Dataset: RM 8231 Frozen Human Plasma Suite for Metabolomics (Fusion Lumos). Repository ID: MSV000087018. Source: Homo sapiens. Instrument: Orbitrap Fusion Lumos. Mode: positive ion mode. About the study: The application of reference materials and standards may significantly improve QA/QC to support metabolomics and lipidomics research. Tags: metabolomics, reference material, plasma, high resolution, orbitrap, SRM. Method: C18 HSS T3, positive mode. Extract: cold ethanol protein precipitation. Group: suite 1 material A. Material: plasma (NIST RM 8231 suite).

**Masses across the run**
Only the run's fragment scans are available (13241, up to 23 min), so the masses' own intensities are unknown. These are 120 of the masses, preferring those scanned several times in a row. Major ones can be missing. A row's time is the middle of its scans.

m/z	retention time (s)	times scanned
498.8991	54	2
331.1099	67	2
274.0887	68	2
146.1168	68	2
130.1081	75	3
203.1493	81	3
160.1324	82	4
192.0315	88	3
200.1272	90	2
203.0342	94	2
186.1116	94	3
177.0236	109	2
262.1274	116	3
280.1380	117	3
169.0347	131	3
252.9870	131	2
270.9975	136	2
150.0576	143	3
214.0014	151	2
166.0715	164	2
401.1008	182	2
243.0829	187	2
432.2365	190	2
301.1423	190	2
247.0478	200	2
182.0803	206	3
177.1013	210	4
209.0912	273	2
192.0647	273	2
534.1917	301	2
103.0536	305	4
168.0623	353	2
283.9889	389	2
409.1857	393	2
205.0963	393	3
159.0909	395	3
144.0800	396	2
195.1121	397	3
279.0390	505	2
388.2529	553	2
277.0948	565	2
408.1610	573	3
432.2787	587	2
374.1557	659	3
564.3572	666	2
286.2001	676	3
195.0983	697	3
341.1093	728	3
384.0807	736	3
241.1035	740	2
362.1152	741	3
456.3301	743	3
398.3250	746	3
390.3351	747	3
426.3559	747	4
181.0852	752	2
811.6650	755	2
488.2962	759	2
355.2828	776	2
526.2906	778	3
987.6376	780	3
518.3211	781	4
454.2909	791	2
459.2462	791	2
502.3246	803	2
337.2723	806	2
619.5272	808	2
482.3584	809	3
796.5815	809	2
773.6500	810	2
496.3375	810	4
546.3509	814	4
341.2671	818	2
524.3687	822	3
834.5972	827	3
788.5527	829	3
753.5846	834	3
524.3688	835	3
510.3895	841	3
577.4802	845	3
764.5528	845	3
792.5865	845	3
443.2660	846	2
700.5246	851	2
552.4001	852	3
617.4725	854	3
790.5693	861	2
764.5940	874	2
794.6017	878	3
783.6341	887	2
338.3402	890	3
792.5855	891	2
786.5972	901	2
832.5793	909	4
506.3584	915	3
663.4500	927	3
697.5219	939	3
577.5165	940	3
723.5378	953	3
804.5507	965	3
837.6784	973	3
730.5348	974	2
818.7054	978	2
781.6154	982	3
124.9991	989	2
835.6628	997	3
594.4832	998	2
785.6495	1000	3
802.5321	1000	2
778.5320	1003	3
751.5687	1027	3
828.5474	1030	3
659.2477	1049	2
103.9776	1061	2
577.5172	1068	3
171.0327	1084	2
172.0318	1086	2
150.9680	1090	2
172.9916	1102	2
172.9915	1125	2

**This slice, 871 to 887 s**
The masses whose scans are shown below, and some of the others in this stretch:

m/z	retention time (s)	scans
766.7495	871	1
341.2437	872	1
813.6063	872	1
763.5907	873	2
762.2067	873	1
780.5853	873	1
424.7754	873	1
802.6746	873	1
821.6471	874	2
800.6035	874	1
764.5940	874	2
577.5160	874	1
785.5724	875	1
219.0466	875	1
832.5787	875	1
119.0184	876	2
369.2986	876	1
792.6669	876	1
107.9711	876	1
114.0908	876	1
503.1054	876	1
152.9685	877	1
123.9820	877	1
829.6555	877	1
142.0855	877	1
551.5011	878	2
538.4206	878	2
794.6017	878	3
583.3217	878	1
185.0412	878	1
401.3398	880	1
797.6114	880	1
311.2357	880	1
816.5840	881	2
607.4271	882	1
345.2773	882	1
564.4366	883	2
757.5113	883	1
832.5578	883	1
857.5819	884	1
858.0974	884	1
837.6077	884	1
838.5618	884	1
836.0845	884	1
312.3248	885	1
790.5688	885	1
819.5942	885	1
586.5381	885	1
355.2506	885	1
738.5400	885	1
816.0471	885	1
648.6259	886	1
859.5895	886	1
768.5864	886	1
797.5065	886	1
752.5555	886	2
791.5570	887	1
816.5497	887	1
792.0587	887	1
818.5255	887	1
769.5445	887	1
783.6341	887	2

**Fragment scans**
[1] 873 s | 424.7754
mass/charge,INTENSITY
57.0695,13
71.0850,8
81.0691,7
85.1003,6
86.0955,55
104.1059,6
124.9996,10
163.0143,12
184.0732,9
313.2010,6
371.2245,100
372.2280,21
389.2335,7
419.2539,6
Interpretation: Fragments with one fitting formula: 104.1059 C5H14NO+, 86.0955 C5H12N+, 85.1003 C6H13+, 81.0691 C6H9+, 71.0850 C5H11+, 57.0695 C4H9+. No formula scored well. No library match.

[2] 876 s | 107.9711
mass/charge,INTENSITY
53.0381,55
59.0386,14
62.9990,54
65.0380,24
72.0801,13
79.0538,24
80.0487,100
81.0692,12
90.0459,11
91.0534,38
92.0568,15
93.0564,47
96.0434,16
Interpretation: No formula scored well. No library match.

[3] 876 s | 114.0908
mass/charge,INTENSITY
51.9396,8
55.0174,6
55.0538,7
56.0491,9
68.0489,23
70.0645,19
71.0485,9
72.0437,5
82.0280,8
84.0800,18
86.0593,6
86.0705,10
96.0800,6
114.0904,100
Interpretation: Ion C6H12NO+, likely [M+H]+ of C6H11NO; structure open. (p = 0.72).
Assigned peaks: 55.0174 C3H3O+ | 55.0538 C4H7+ | 56.0491 C3H6N+ | 68.0489 C4H6N+ | 70.0645 C4H8N+ | 71.0485 C4H7O+ | 72.0437 C3H6NO+ | 84.0800 C5H10N+ | 86.0593 C4H8NO+ | 96.0800 C6H10N+ | 114.0904 C6H12NO+ (precursor)
Ranked candidates for C6H11NO [M+H]+: Caprolactam, OC1=NCCCCC1 (16%) | 2-imino-4-methylpentanal, CC(C)CC(=N)C=O (5%) | 2-iminohexanal, CCCCC(=N)C=O (5%) | something else (74%)

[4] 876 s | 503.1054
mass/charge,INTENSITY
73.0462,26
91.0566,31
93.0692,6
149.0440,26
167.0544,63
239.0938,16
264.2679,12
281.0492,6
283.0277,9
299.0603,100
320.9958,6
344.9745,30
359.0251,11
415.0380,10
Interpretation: Reads as siloxane background ion. (p = 0.95)

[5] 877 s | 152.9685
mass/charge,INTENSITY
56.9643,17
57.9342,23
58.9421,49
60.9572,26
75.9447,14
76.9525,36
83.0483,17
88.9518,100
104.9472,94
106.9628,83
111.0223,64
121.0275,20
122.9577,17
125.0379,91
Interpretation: Precursor loses CH2O to 122.9577, CH2O2 to 106.9628, CH2O2 + H2O to 88.9518. No formula scored well. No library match.

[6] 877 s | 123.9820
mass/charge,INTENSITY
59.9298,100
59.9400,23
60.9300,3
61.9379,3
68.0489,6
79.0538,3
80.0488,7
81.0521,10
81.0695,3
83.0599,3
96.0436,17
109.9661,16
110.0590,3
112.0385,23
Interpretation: No formula scored well. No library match.

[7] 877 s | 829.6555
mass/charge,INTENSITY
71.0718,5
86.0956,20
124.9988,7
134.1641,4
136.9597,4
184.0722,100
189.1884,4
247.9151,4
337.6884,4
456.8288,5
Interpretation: Tentatively the lipid SM 45:6;O2 (C50H91N2O6P, [M+H-H2O]+). (p = 0.60).
Assigned peaks: 86.0956 C5H12N+ | 124.9988 C2H6O4P+ | 184.0722 C5H15NO4P+

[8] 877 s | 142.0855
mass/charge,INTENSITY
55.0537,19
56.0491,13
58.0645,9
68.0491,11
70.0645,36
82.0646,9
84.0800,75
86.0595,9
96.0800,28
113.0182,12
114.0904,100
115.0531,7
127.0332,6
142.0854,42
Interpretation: Ion C7H12NO2+, likely [M+H]+ of C7H11NO2; structure open. (p = 0.86).
Assigned peaks: 55.0537 C4H7+ | 56.0491 C3H6N+ | 58.0645 C3H8N+ | 68.0491 C4H6N+ | 70.0645 C4H8N+ | 82.0646 C5H8N+ | 84.0800 C5H10N+ | 86.0595 C4H8NO+ | 96.0800 C6H10N+ | 114.0904 C6H12NO+ | 142.0854 C7H12NO2+ (precursor)
Ranked candidates for C7H11NO2 [M+H]+: 3,5,6,7,8,8a-hexahydro-[1,3]oxazolo[3,4-a]pyridin-1-one, O=C1OCN2CCCCC12 (19%) | 4-prop-2-enylmorpholin-3-one, C=CCN1CCOCC1=O (12%) | 6,7,8,8a-tetrahydro-1H-pyrrolo[2,1-c][1,4]oxazin-4-one, O=C1COCC2CCCN12 (9%) | something else (60%)

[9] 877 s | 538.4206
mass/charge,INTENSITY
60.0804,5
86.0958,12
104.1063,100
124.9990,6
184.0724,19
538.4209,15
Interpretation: Ion C28H61NO6P+, likely [M+H]+ of C28H60NO6P; structure open. (p = 0.88). Likely class: Glycerophospholipids.
Assigned peaks: 60.0804 C3H10N+ | 86.0958 C5H12N+ | 104.1063 C5H14NO+ | 124.9990 C2H6O4P+ | 184.0724 C5H15NO4P+ | 538.4209 C28H61NO6P+ (precursor)

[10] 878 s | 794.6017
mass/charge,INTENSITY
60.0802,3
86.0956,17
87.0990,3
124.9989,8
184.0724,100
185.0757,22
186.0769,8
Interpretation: ether phosphatidylcholine; PC O-38:5; C46H84NO7P; [M+H]+. Only the total of carbons and double bonds is known.
Assigned peaks: 86.0956 C5H12N+ | 124.9989 C2H6O4P+ | 184.0724 C5H15NO4P+

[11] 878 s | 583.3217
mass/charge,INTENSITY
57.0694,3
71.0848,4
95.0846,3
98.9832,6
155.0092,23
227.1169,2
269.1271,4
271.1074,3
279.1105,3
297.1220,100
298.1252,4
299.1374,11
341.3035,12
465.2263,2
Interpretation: Probably LPI 18:0, C27H53O12P, as [M+H-H2O]+. This scan alone may not settle the call. (p = 0.79).
Assigned peaks: 98.9832 H4O4P+ | 155.0092 C3H8O5P+ | 297.1220 C15H22O4P+ | 299.1374 C15H24O4P+ | 341.3035 C21H41O3+

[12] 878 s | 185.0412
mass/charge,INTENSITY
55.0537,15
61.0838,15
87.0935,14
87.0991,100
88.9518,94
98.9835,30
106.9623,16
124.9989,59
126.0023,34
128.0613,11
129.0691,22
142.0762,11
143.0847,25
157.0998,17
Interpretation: Best ion formula, uncertain: C6H10NaO5+. This spectrum alone may not be enough to confirm it. Much of the strong signal is not assigned to this ion.

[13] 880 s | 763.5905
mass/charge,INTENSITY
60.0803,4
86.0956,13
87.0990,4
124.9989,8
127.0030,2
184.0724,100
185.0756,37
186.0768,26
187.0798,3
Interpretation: Best ion formula, uncertain: C41H84N2O8P+. (p = 0.68).
Assigned peaks: 86.0956 C5H12N+ | 124.9989 C2H6O4P+ | 184.0724 C5H15NO4P+

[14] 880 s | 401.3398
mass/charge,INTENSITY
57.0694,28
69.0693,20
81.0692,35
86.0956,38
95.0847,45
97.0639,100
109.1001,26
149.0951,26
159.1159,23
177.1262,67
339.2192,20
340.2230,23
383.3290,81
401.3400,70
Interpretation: Precursor loses H2O to 383.3290. Fragments with one fitting formula: 159.1159 C12H15+, 149.0951 C10H13O+, 109.1001 C8H13+, 97.0639 C6H9O+, 95.0847 C7H11+, 86.0956 C5H12N+, 81.0692 C6H9+, 69.0693 C5H9+, 57.0694 C4H9+. Commonly read as 86.0956 (leucine or isoleucine immonium), though other structures fit. No formula scored well. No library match.

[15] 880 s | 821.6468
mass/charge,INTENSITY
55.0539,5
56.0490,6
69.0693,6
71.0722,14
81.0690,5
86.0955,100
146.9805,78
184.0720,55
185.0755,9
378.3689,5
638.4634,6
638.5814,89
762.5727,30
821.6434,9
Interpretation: Ion C46H91N2NaO6P+, likely [M+Na]+ of C46H91N2O6P; structure open. (p = 0.97). Likely class: Sphingolipids.
Assigned peaks: 55.0539 C4H7+ | 56.0490 C3H6N+ | 69.0693 C5H9+ | 81.0690 C6H9+ | 86.0955 C5H12N+ | 146.9805 C2H5NaO4P+ | 762.5727 C43H82NNaO6P+ | 821.6434 C46H91N2NaO6P+ (precursor)

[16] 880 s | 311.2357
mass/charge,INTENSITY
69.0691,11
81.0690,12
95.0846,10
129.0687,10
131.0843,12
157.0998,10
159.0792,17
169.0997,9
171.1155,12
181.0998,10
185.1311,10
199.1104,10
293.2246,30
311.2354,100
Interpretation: Ion formula C22H31O+; adduct and structure open. (p = 0.99).
Assigned peaks: 69.0691 C5H9+ | 81.0690 C6H9+ | 95.0846 C7H11+ | 129.0687 C10H9+ | 131.0843 C10H11+ | 157.0998 C12H13+ | 159.0792 C11H11O+ | 169.0997 C13H13+ | 171.1155 C13H15+ | 181.0998 C14H13+ | 185.1311 C14H17+ | 199.1104 C14H15O+ | 293.2246 C22H29+ | 311.2354 C22H31O+ (precursor)

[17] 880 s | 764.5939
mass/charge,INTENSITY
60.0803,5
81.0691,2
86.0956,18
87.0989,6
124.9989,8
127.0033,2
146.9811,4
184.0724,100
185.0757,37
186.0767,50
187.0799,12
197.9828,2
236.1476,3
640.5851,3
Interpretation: Fragments with one fitting formula: 86.0956 C5H12N+, 60.0803 C3H10N+. No formula scored well. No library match.

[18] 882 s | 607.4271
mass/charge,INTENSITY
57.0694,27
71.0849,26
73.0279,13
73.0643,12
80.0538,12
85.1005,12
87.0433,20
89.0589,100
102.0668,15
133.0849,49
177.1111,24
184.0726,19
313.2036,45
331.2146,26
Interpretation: Fragments with one fitting formula: 133.0849 C6H13O3+, 89.0589 C4H9O2+, 87.0433 C4H7O2+, 85.1005 C6H13+, 73.0643 C4H9O+, 73.0279 C3H5O2+, 71.0849 C5H11+, 57.0694 C4H9+. Commonly read as 133.0849 (polyethylene glycol unit), 89.0589 (polyethylene glycol unit), though other structures fit. No formula scored well. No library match.

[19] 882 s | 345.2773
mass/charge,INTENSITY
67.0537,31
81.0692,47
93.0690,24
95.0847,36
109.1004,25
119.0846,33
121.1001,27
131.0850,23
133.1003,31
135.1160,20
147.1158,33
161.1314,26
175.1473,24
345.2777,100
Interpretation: Tentatively the lipid FA 22:4;O methyl ester (C23H38O3, [M+H-H2O]+). (p = 0.58).
Assigned peaks: 67.0537 C5H7+ | 81.0692 C6H9+ | 93.0690 C7H9+ | 95.0847 C7H11+ | 109.1004 C8H13+ | 119.0846 C9H11+ | 121.1001 C9H13+ | 131.0850 C10H11+ | 133.1003 C10H13+ | 135.1160 C10H15+ | 147.1158 C11H15+ | 161.1314 C12H17+ | 175.1473 C13H19+ | 345.2777 C23H37O2+ (precursor)

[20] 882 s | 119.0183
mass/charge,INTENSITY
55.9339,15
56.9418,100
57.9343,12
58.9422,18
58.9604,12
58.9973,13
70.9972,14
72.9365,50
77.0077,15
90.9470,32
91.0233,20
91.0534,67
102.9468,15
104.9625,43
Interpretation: Reads as inorganic or metal-containing ion. This scan alone may not settle the call. (p = 0.78)

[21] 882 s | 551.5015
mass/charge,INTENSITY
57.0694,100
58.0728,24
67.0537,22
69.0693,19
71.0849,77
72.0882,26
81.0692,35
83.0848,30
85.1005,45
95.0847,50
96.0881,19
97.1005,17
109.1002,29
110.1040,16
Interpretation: Fragments with one fitting formula: 109.1002 C8H13+, 97.1005 C7H13+, 95.0847 C7H11+, 85.1005 C6H13+, 83.0848 C6H11+, 81.0692 C6H9+, 71.0849 C5H11+, 69.0693 C5H9+, 67.0537 C5H7+, 57.0694 C4H9+. No formula scored well. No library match.

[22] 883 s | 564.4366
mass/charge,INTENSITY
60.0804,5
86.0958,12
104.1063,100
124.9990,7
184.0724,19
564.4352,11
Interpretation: Ion C30H63NO6P+, likely [M+H]+ of C30H62NO6P; structure open. (p = 0.94). Likely class: Glycerophospholipids.
Assigned peaks: 60.0804 C3H10N+ | 86.0958 C5H12N+ | 104.1063 C5H14NO+ | 124.9990 C2H6O4P+ | 184.0724 C5H15NO4P+ | 564.4352 C30H63NO6P+ (precursor)

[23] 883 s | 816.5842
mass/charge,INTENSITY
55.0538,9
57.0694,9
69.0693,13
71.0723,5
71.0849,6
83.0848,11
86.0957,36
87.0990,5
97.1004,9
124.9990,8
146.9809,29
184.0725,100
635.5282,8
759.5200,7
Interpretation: Appears at about the same time as scan 10, and the two masses fit one molecule, C46H84NO7P, as [M+H]+ there and [M+Na]+ here. The ion is then C46H84NNaO7P+.
Assigned peaks: 55.0538 C4H7+ | 57.0694 C4H9+ | 69.0693 C5H9+ | 71.0849 C5H11+ | 83.0848 C6H11+ | 86.0957 C5H12N+ | 97.1004 C7H13+ | 146.9809 C2H5NaO4P+

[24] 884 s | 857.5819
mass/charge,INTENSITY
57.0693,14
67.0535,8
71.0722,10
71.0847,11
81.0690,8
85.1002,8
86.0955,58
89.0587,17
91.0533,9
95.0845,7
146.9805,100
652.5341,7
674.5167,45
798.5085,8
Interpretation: Probably PC 40:6, C48H84NO8P, as [M+Na]+. The selected precursor is its M+1 isotope peak. (p = 0.85)

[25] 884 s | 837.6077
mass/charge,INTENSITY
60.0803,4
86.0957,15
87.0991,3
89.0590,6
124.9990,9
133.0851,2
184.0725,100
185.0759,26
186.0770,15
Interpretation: Best ion formula, uncertain: C47H86N2O8P+.
Assigned peaks: 86.0957 C5H12N+ | 124.9990 C2H6O4P+ | 184.0725 C5H15NO4P+

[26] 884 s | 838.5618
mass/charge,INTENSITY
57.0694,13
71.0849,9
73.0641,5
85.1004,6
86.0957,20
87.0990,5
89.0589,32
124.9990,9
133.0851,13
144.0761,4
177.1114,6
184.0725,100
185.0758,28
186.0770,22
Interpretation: Fragments with one fitting formula: 133.0851 C6H13O3+, 89.0589 C4H9O2+, 86.0957 C5H12N+, 85.1004 C6H13+, 73.0641 C4H9O+, 71.0849 C5H11+, 57.0694 C4H9+. Commonly read as 89.0589 (polyethylene glycol unit), though other structures fit. No formula scored well. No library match.

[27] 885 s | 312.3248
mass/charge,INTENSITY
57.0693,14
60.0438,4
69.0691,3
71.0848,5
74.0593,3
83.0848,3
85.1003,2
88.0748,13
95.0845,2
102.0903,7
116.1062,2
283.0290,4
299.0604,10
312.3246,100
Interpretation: Ion C20H42NO+, likely [M+H]+ of C20H41NO; structure open. (p = 0.96).
Assigned peaks: 57.0693 C4H9+ | 60.0438 C2H6NO+ | 69.0691 C5H9+ | 71.0848 C5H11+ | 74.0593 C3H8NO+ | 83.0848 C6H11+ | 85.1003 C6H13+ | 88.0748 C4H10NO+ | 95.0845 C7H11+ | 102.0903 C5H12NO+ | 116.1062 C6H14NO+ | 312.3246 C20H42NO+ (precursor)

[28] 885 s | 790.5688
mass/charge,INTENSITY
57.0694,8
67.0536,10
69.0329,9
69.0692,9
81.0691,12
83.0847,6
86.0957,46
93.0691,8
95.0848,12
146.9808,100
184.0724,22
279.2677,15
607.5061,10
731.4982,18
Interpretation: Tentatively the lipid PC O-36:4 (C44H82NO7P, [M+Na]+). (p = 0.53).
Assigned peaks: 57.0694 C4H9+ | 67.0536 C5H7+ | 69.0329 C4H5O+ | 69.0692 C5H9+ | 81.0691 C6H9+ | 83.0847 C6H11+ | 86.0957 C5H12N+ | 93.0691 C7H9+ | 95.0848 C7H11+ | 146.9808 C2H5NaO4P+

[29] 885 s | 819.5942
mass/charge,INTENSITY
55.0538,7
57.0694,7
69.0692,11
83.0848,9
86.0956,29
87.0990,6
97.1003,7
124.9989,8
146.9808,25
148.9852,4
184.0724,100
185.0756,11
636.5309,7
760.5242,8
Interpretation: Fragments with one fitting formula: 97.1003 C7H13+, 86.0956 C5H12N+, 83.0848 C6H11+, 69.0692 C5H9+, 57.0694 C4H9+, 55.0538 C4H7+. No formula scored well. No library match.

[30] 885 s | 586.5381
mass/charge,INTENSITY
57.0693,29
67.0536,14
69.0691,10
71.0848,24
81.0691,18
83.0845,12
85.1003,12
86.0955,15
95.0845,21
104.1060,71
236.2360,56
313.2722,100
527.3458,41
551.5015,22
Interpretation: Ion formula C35H72NO5+; adduct and structure open. (p = 1.00). Likely class: Glycerolipids.
Assigned peaks: 57.0693 C4H9+ | 67.0536 C5H7+ | 69.0691 C5H9+ | 71.0848 C5H11+ | 81.0691 C6H9+ | 83.0845 C6H11+ | 85.1003 C6H13+ | 95.0845 C7H11+ | 236.2360 C16H30N+ | 313.2722 C19H37O3+

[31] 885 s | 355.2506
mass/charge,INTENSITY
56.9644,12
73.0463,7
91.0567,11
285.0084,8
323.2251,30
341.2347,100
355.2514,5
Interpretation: Tentative formulas, best first: C18H35N4OS+, score 0.35. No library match.

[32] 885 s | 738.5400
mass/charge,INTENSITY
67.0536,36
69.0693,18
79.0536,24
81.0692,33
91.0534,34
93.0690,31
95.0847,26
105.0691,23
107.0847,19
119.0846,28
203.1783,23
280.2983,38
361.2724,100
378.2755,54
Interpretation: Ion formula C42H77NO7P+; adduct and structure open. (p = 0.99). Likely class: Glycerophospholipids.
Assigned peaks: 67.0536 C5H7+ | 69.0693 C5H9+ | 79.0536 C6H7+ | 81.0692 C6H9+ | 91.0534 C7H7+ | 93.0690 C7H9+ | 95.0847 C7H11+ | 105.0691 C8H9+ | 107.0847 C8H11+ | 119.0846 C9H11+ | 203.1783 C15H23+ | 280.2983 C19H38N+ | 378.2755 C26H36NO+

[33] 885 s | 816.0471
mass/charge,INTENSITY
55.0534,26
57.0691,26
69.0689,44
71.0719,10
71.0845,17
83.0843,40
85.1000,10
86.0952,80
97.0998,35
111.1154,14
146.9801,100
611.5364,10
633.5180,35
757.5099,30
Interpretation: Fragments with one fitting formula: 86.0952 C5H12N+, 85.1000 C6H13+, 83.0843 C6H11+, 71.0845 C5H11+, 69.0689 C5H9+, 57.0691 C4H9+, 55.0534 C4H7+. No formula scored well. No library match.

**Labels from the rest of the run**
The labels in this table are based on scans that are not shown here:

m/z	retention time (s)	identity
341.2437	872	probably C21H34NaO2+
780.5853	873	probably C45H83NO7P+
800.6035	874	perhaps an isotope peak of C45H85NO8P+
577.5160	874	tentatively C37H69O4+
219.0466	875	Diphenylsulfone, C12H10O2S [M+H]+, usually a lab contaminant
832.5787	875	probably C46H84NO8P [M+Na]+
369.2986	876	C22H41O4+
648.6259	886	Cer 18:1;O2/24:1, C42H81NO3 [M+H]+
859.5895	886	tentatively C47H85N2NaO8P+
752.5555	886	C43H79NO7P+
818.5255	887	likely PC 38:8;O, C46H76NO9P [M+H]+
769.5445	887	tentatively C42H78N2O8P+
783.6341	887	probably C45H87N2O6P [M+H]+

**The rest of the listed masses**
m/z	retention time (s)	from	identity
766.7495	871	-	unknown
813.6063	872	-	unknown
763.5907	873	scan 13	tentatively C41H84N2O8P+
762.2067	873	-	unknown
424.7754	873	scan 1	unknown
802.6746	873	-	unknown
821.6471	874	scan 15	probably C46H91N2O6P [M+Na]+
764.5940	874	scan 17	unknown
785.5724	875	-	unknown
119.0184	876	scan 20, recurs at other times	probably an inorganic or metal-containing ion (perhaps background, or a peak's tail)
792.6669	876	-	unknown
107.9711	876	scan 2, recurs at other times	unknown (perhaps background, or a peak's tail)
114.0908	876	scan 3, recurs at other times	probably C6H11NO [M+H]+ (perhaps background, or a peak's tail)
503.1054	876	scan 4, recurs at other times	probably a siloxane background ion (perhaps background, or a peak's tail)
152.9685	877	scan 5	unknown
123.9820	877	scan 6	unknown
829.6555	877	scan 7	tentatively SM 45:6;O2, C50H91N2O6P [M+H-H2O]+
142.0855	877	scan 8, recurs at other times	probably C7H11NO2 [M+H]+ (perhaps background, or a peak's tail)
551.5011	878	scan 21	unknown
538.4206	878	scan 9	probably C28H60NO6P [M+H]+
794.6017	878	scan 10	PC O-38:5, C46H84NO7P [M+H]+
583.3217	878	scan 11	likely LPI 18:0, C27H53O12P [M+H-H2O]+
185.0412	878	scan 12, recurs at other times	tentatively C6H10NaO5+ (the spectrum may be mixed) (perhaps background, or a peak's tail)
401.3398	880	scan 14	unknown
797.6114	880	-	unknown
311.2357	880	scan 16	C22H31O+
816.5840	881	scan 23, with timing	probably [M+Na]+ of the molecule that gives 794.6017 (PC O-38:5)
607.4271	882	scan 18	unknown
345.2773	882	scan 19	tentatively FA 22:4;O methyl ester, C23H38O3 [M+H-H2O]+
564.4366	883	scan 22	probably C30H62NO6P [M+H]+
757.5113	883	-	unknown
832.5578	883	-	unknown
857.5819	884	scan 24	perhaps an isotope peak of C48H84NNaO8P+
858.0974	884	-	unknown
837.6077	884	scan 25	tentatively C47H86N2O8P+
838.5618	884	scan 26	unknown
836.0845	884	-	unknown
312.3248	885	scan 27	probably C20H41NO [M+H]+
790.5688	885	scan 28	tentatively PC O-36:4, C44H82NO7P [M+Na]+
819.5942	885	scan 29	unknown
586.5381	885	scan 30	C35H72NO5+
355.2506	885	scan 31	unknown
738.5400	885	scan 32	C42H77NO7P+
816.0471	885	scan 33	unknown
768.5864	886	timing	probably [M+H]+ of the molecule that gives 790.5688 (tentatively PC O-36:4)
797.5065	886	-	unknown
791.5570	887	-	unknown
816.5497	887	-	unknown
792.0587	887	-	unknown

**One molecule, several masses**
- At 878 s, 2 masses probably come from one molecule, PC O-38:5 (C46H84NO7P): 794.6017 [M+H]+ and 816.5840 [M+Na]+.
- At 885 s, 2 masses probably come from one molecule, tentatively PC O-36:4 (C44H82NO7P): 790.5688 [M+Na]+ and 768.5864 [M+H]+.